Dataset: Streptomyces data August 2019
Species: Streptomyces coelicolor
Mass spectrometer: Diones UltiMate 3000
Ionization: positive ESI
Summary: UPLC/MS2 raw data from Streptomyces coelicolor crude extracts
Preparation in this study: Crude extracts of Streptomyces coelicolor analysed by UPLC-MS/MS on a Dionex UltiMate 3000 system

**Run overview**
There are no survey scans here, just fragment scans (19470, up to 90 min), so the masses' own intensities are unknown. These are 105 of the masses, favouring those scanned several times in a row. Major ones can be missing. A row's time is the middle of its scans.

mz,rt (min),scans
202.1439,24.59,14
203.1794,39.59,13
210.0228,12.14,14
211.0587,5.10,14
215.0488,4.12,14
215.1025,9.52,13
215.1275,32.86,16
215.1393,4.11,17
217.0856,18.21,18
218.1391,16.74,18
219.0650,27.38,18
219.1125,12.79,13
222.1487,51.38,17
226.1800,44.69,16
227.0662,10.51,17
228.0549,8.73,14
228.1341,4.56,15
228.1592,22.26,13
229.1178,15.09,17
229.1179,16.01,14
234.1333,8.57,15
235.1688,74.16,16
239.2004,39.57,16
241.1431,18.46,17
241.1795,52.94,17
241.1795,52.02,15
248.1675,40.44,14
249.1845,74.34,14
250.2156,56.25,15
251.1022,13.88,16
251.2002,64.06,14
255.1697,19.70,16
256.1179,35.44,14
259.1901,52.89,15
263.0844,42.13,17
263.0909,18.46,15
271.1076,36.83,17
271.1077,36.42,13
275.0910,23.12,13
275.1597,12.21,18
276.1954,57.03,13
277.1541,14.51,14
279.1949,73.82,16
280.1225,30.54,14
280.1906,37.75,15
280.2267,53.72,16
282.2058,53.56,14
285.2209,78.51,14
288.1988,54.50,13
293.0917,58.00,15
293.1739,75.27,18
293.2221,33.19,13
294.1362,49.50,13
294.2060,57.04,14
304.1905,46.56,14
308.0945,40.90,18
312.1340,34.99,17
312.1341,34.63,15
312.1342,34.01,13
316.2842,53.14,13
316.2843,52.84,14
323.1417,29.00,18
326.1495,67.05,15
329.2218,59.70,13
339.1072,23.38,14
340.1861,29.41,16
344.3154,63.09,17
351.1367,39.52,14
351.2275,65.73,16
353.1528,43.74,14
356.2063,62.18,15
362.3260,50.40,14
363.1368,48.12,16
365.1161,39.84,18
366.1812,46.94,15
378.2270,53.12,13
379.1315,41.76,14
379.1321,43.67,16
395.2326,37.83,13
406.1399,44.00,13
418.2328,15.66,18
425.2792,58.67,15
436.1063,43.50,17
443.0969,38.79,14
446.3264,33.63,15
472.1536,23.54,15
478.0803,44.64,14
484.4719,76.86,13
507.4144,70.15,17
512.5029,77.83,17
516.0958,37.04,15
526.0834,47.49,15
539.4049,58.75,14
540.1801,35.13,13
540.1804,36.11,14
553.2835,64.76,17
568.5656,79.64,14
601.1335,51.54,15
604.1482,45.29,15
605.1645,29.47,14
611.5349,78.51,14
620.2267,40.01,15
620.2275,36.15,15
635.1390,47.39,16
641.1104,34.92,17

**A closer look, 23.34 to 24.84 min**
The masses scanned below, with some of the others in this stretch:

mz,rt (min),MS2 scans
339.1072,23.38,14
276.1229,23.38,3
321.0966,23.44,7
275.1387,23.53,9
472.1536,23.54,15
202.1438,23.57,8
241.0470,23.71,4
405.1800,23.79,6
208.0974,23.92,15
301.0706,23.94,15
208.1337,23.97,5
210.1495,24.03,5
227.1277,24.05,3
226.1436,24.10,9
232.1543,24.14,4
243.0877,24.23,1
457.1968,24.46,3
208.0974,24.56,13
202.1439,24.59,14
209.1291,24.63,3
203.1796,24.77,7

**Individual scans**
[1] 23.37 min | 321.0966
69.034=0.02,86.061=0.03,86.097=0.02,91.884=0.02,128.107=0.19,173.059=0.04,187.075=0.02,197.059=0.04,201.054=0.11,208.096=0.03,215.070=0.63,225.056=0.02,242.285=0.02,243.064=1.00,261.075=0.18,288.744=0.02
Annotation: Likely formula C16H16O7 ([M+H]+, ion C16H17O7+).
Annotated peaks: 261.075 C14H13O5+ | 243.064 C14H11O4+ | 215.070 C13H11O3+ | 201.054 C12H9O3+ | 197.059 C13H9O2+ | 173.059 C11H9O2+

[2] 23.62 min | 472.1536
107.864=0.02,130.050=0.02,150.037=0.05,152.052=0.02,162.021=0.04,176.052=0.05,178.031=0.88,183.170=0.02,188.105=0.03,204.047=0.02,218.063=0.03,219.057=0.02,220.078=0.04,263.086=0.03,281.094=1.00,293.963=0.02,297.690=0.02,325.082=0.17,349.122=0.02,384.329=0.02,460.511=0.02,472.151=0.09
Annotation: Ion formula probably C23H26N3O6S+.
Annotated peaks: 472.151 precursor | 220.078 C12H14NOS+ | 178.031 C9H8NOS+ | 176.052 C10H10NS+ | 162.021 C5H8NO3S+ | 150.037 C8H8NS+

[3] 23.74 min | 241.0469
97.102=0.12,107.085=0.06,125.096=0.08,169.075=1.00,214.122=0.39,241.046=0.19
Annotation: Unknown.

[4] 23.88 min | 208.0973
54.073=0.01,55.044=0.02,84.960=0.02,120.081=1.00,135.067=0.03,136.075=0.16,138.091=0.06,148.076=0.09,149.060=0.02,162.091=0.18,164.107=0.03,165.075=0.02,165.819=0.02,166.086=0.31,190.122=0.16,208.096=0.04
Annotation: Likely N-acetylphenylalanine, CC(=O)NC(Cc1ccccc1)C(=O)O or a close isomer (C11H13NO3, [M+H]+).
Structure candidates for C11H13NO3 [M+H]+, most likely first: 45% N-acetylphenylalanine, CC(=O)NC(Cc1ccccc1)C(=O)O | 55% not listed
Annotated peaks: 208.096 precursor | 166.086 C9H12NO2+ | 162.091 C10H12NO+ | 148.076 C9H10NO+ | 138.091 C8H12NO+ | 136.075 C8H10NO+ | 120.081 C8H10N+

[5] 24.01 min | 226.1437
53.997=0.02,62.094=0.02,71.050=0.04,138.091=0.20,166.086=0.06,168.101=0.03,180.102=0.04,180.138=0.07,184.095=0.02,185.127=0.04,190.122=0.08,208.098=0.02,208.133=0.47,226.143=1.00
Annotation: Likely formula C12H19NO3 ([M+H]+, ion C12H20NO3+).
Annotated peaks: 226.143 precursor | 208.133 C12H18NO2+ | 190.122 C12H16NO+ | 184.095 C9H14NO3+ | 180.138 C11H18NO+ | 180.102 C10H14NO2+ | 168.101 C9H14NO2+ | 166.086 C9H12NO2+ | 138.091 C8H12NO+

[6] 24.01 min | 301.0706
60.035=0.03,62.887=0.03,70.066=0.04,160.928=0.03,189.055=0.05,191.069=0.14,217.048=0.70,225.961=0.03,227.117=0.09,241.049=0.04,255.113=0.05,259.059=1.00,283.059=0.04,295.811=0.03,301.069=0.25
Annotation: Composition C16H13O6+; not identified further.
Annotated peaks: 301.069 precursor | 283.059 C16H11O5+ | 259.059 C14H11O5+ | 217.048 C12H9O4+ | 189.055 C11H9O3+

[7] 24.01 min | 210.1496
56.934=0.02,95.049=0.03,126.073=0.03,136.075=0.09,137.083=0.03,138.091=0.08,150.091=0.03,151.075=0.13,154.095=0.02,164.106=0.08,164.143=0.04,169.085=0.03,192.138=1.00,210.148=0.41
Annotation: Likely formula C12H19NO2 ([M+H]+, ion C12H20NO2+).
Annotated peaks: 210.148 precursor | 192.138 C12H18NO+ | 164.143 C11H18N+ | 164.106 C10H14NO+ | 151.075 C9H11O2+ | 138.091 C8H12NO+ | 136.075 C8H10NO+

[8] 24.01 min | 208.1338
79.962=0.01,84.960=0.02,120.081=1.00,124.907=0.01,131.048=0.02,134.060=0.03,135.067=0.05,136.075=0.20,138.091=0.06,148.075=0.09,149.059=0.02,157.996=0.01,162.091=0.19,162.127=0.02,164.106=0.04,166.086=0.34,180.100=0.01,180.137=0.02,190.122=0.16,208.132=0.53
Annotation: Composition C12H18NO2+; not identified further.
Annotated peaks: 208.132 precursor | 190.122 C12H16NO+ | 166.086 C9H12NO2+ | 162.091 C10H12NO+ | 148.075 C9H10NO+ | 138.091 C8H12NO+ | 136.075 C8H10NO+ | 120.081 C8H10N+

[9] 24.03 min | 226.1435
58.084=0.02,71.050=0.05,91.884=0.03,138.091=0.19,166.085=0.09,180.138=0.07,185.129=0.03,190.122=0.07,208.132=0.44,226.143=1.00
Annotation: Likely formula C12H19NO3 ([M+H]+, ion C12H20NO3+).
Annotated peaks: 226.143 precursor | 208.132 C12H18NO2+ | 190.122 C12H16NO+ | 180.138 C11H18NO+ | 166.085 C9H12NO2+ | 138.091 C8H12NO+ | 71.050 C4H7O+

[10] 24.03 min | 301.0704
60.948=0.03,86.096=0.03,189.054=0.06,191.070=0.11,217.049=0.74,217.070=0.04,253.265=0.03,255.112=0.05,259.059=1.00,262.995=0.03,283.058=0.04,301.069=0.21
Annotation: Composition C16H13O6+; not identified further.
Annotated peaks: 301.069 precursor | 283.058 C16H11O5+ | 259.059 C14H11O5+ | 217.049 C12H9O4+ | 189.054 C11H9O3+

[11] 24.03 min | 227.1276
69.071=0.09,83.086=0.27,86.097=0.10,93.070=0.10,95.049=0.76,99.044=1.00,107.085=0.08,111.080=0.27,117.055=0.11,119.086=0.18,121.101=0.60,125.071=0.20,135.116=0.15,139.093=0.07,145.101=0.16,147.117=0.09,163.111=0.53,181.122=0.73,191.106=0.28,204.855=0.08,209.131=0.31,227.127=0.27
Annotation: Likely formula C12H18O4 ([M+H]+, ion C12H19O4+).
Annotated peaks: 227.127 precursor | 191.106 C12H15O2+ | 181.122 C11H17O2+ | 163.111 C11H15O+ | 147.117 C11H15+ | 145.101 C11H13+ | 135.116 C10H15+ | 121.101 C9H13+ | 119.086 C9H11+ | 117.055 C5H9O3+ | 111.080 C7H11O+ | 107.085 C8H11+ | 99.044 C5H7O2+ | 95.049 C6H7O+ | 93.070 C7H9+ | 83.086 C6H11+ | 69.071 C5H9+

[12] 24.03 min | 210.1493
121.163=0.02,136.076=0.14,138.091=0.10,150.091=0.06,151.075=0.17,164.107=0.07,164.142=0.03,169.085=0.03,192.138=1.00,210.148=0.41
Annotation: Likely formula C12H19NO2 ([M+H]+, ion C12H20NO2+).
Annotated peaks: 210.148 precursor | 192.138 C12H18NO+ | 164.107 C10H14NO+ | 151.075 C9H11O2+ | 150.091 C9H12NO+ | 138.091 C8H12NO+ | 136.076 C8H10NO+

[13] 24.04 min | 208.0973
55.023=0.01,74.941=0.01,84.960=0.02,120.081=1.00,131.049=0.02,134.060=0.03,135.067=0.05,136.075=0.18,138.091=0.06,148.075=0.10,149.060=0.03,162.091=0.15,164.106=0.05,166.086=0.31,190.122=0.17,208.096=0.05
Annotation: Tentative: N-acetylphenylalanine (C11H13NO3, [M+H]+), CC(=O)NC(Cc1ccccc1)C(=O)O, or a close isomer.
Annotated peaks: 208.096 precursor | 166.086 C9H12NO2+ | 162.091 C10H12NO+ | 149.060 C9H9O2+ | 131.049 C9H7O+ | 120.081 C8H10N+

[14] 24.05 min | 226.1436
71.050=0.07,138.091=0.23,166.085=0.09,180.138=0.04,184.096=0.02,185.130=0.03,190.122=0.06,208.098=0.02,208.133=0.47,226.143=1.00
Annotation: Likely formula C12H19NO3 ([M+H]+, ion C12H20NO3+).
Annotated peaks: 226.143 precursor | 208.133 C12H18NO2+ | 190.122 C12H16NO+ | 184.096 C9H14NO3+ | 180.138 C11H18NO+ | 166.085 C9H12NO2+ | 138.091 C8H12NO+ | 71.050 C4H7O+

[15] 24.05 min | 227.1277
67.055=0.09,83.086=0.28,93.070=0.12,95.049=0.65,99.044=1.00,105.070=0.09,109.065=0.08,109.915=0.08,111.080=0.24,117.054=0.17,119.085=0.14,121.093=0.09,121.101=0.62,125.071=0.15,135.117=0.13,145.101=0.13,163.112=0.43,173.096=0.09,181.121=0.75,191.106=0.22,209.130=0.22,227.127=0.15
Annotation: Likely formula C12H18O4 ([M+H]+, ion C12H19O4+).
Annotated peaks: 227.127 precursor | 191.106 C12H15O2+ | 181.121 C11H17O2+ | 173.096 C12H13O+ | 163.112 C11H15O+ | 145.101 C11H13+ | 135.117 C10H15+ | 121.101 C9H13+ | 119.085 C9H11+ | 117.054 C5H9O3+ | 111.080 C7H11O+ | 109.065 C7H9O+ | 105.070 C8H9+ | 99.044 C5H7O2+ | 95.049 C6H7O+ | 93.070 C7H9+ | 83.086 C6H11+ | 67.055 C5H7+

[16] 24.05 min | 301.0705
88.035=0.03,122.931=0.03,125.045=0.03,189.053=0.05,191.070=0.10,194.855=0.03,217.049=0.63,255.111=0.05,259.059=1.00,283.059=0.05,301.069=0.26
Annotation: Composition C16H13O6+; not identified further.
Annotated peaks: 301.069 precursor | 283.059 C16H11O5+ | 259.059 C14H11O5+ | 217.049 C12H9O4+ | 189.053 C11H9O3+

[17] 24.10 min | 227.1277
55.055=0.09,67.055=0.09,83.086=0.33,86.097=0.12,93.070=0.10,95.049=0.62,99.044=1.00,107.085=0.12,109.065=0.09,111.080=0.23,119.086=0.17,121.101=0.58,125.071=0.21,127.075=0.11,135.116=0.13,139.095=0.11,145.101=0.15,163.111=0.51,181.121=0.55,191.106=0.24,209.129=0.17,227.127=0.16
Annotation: Precursor loses 2 H2O to 191.106, CH2O2 to 181.121, CH2O2 + H2O to 163.111. By mass alone: 135.116 C10H15+, 121.101 C9H13+, 119.086 C9H11+, 109.065 C7H9O+, 107.085 C8H11+, 99.044 C5H7O2+, 95.049 C6H7O+, 93.070 C7H9+, 86.097 C5H12N+, 83.086 C6H11+, 67.055 C5H7+, 55.055 C4H7+.

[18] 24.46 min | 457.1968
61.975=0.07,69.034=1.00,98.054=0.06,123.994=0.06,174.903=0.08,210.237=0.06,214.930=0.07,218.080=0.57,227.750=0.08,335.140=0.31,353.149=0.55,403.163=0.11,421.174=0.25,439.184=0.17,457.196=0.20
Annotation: Ion formula probably C24H29N2O7+.
Annotated peaks: 457.196 precursor | 439.184 C24H27N2O6+ | 421.174 C24H25N2O5+ | 403.163 C24H23N2O4+ | 353.149 C20H21N2O4+ | 335.140 C20H19N2O3+ | 218.080 C12H12NO3+ | 69.034 C4H5O+

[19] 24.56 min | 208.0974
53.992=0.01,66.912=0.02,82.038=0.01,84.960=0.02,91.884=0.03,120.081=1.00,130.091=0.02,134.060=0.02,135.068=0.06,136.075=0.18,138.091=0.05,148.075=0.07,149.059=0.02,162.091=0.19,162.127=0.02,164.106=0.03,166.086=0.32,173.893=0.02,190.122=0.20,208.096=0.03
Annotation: Likely N-acetylphenylalanine, CC(=O)NC(Cc1ccccc1)C(=O)O or a close isomer (C11H13NO3, [M+H]+).
Structure candidates for C11H13NO3 [M+H]+, most likely first: 45% N-acetylphenylalanine, CC(=O)NC(Cc1ccccc1)C(=O)O | 55% not listed
Annotated peaks: 208.096 precursor | 166.086 C9H12NO2+ | 162.091 C10H12NO+ | 148.075 C9H10NO+ | 138.091 C8H12NO+ | 136.075 C8H10NO+ | 120.081 C8H10N+

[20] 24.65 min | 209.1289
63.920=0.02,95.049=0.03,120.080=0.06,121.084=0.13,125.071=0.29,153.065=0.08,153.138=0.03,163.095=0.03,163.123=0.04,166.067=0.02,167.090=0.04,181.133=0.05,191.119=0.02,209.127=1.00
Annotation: Ion formula probably C11H17N2O2+.
Annotated peaks: 209.127 precursor | 181.133 C10H17N2O+ | 163.123 C10H15N2+ | 153.138 C9H17N2+ | 153.065 C7H9N2O2+ | 125.071 C6H9N2O+ | 120.080 C8H10N+ | 95.049 C6H7O+

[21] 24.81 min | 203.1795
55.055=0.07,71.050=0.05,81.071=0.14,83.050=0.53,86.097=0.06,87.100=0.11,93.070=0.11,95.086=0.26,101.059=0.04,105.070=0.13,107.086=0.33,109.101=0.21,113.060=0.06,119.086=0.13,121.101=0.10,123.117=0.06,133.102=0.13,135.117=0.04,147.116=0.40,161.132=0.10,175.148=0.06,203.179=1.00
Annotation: Precursor loses C2H4 to 175.148, C3H6 to 161.132, C4H8 to 147.116. By mass alone: 161.132 C12H17+, 147.116 C11H15+, 135.117 C10H15+, 133.102 C10H13+, 123.117 C9H15+, 121.101 C9H13+, 119.086 C9H11+, 109.101 C8H13+, 107.086 C8H11+, 105.070 C8H9+, 95.086 C7H11+, 93.070 C7H9+, 81.071 C6H9+.

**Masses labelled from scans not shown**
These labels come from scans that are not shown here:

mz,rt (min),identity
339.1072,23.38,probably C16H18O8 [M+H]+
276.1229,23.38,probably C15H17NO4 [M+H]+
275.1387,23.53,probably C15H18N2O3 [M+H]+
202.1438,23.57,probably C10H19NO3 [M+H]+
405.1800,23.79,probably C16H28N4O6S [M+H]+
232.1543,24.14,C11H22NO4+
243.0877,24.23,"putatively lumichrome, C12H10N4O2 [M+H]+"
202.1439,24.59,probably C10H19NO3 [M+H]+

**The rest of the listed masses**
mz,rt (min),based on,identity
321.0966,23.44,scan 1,probably C16H16O7 [M+H]+
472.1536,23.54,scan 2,tentatively C23H26N3O6S+
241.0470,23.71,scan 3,unassigned
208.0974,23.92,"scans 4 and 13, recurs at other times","likely N-acetylphenylalanine or an isomer, C11H13NO3 [M+H]+ (perhaps background, or a peak's tail)"
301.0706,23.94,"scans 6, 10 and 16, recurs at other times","C16H13O6+ (perhaps background, or a peak's tail)"
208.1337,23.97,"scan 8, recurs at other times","C12H18NO2+ (perhaps background, or a peak's tail)"
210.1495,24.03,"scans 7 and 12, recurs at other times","probably C12H19NO2 [M+H]+ (perhaps background, or a peak's tail)"
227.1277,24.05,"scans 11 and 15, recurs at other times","probably C12H18O4 [M+H]+ (perhaps background, or a peak's tail)"
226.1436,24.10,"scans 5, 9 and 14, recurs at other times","probably C12H19NO3 [M+H]+ (perhaps background, or a peak's tail)"
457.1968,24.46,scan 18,tentatively C24H29N2O7+
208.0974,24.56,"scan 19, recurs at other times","likely N-acetylphenylalanine or an isomer, C11H13NO3 [M+H]+ (perhaps background, or a peak's tail)"
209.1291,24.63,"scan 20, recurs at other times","tentatively C11H17N2O2+ (perhaps background, or a peak's tail)"
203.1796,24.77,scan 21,unassigned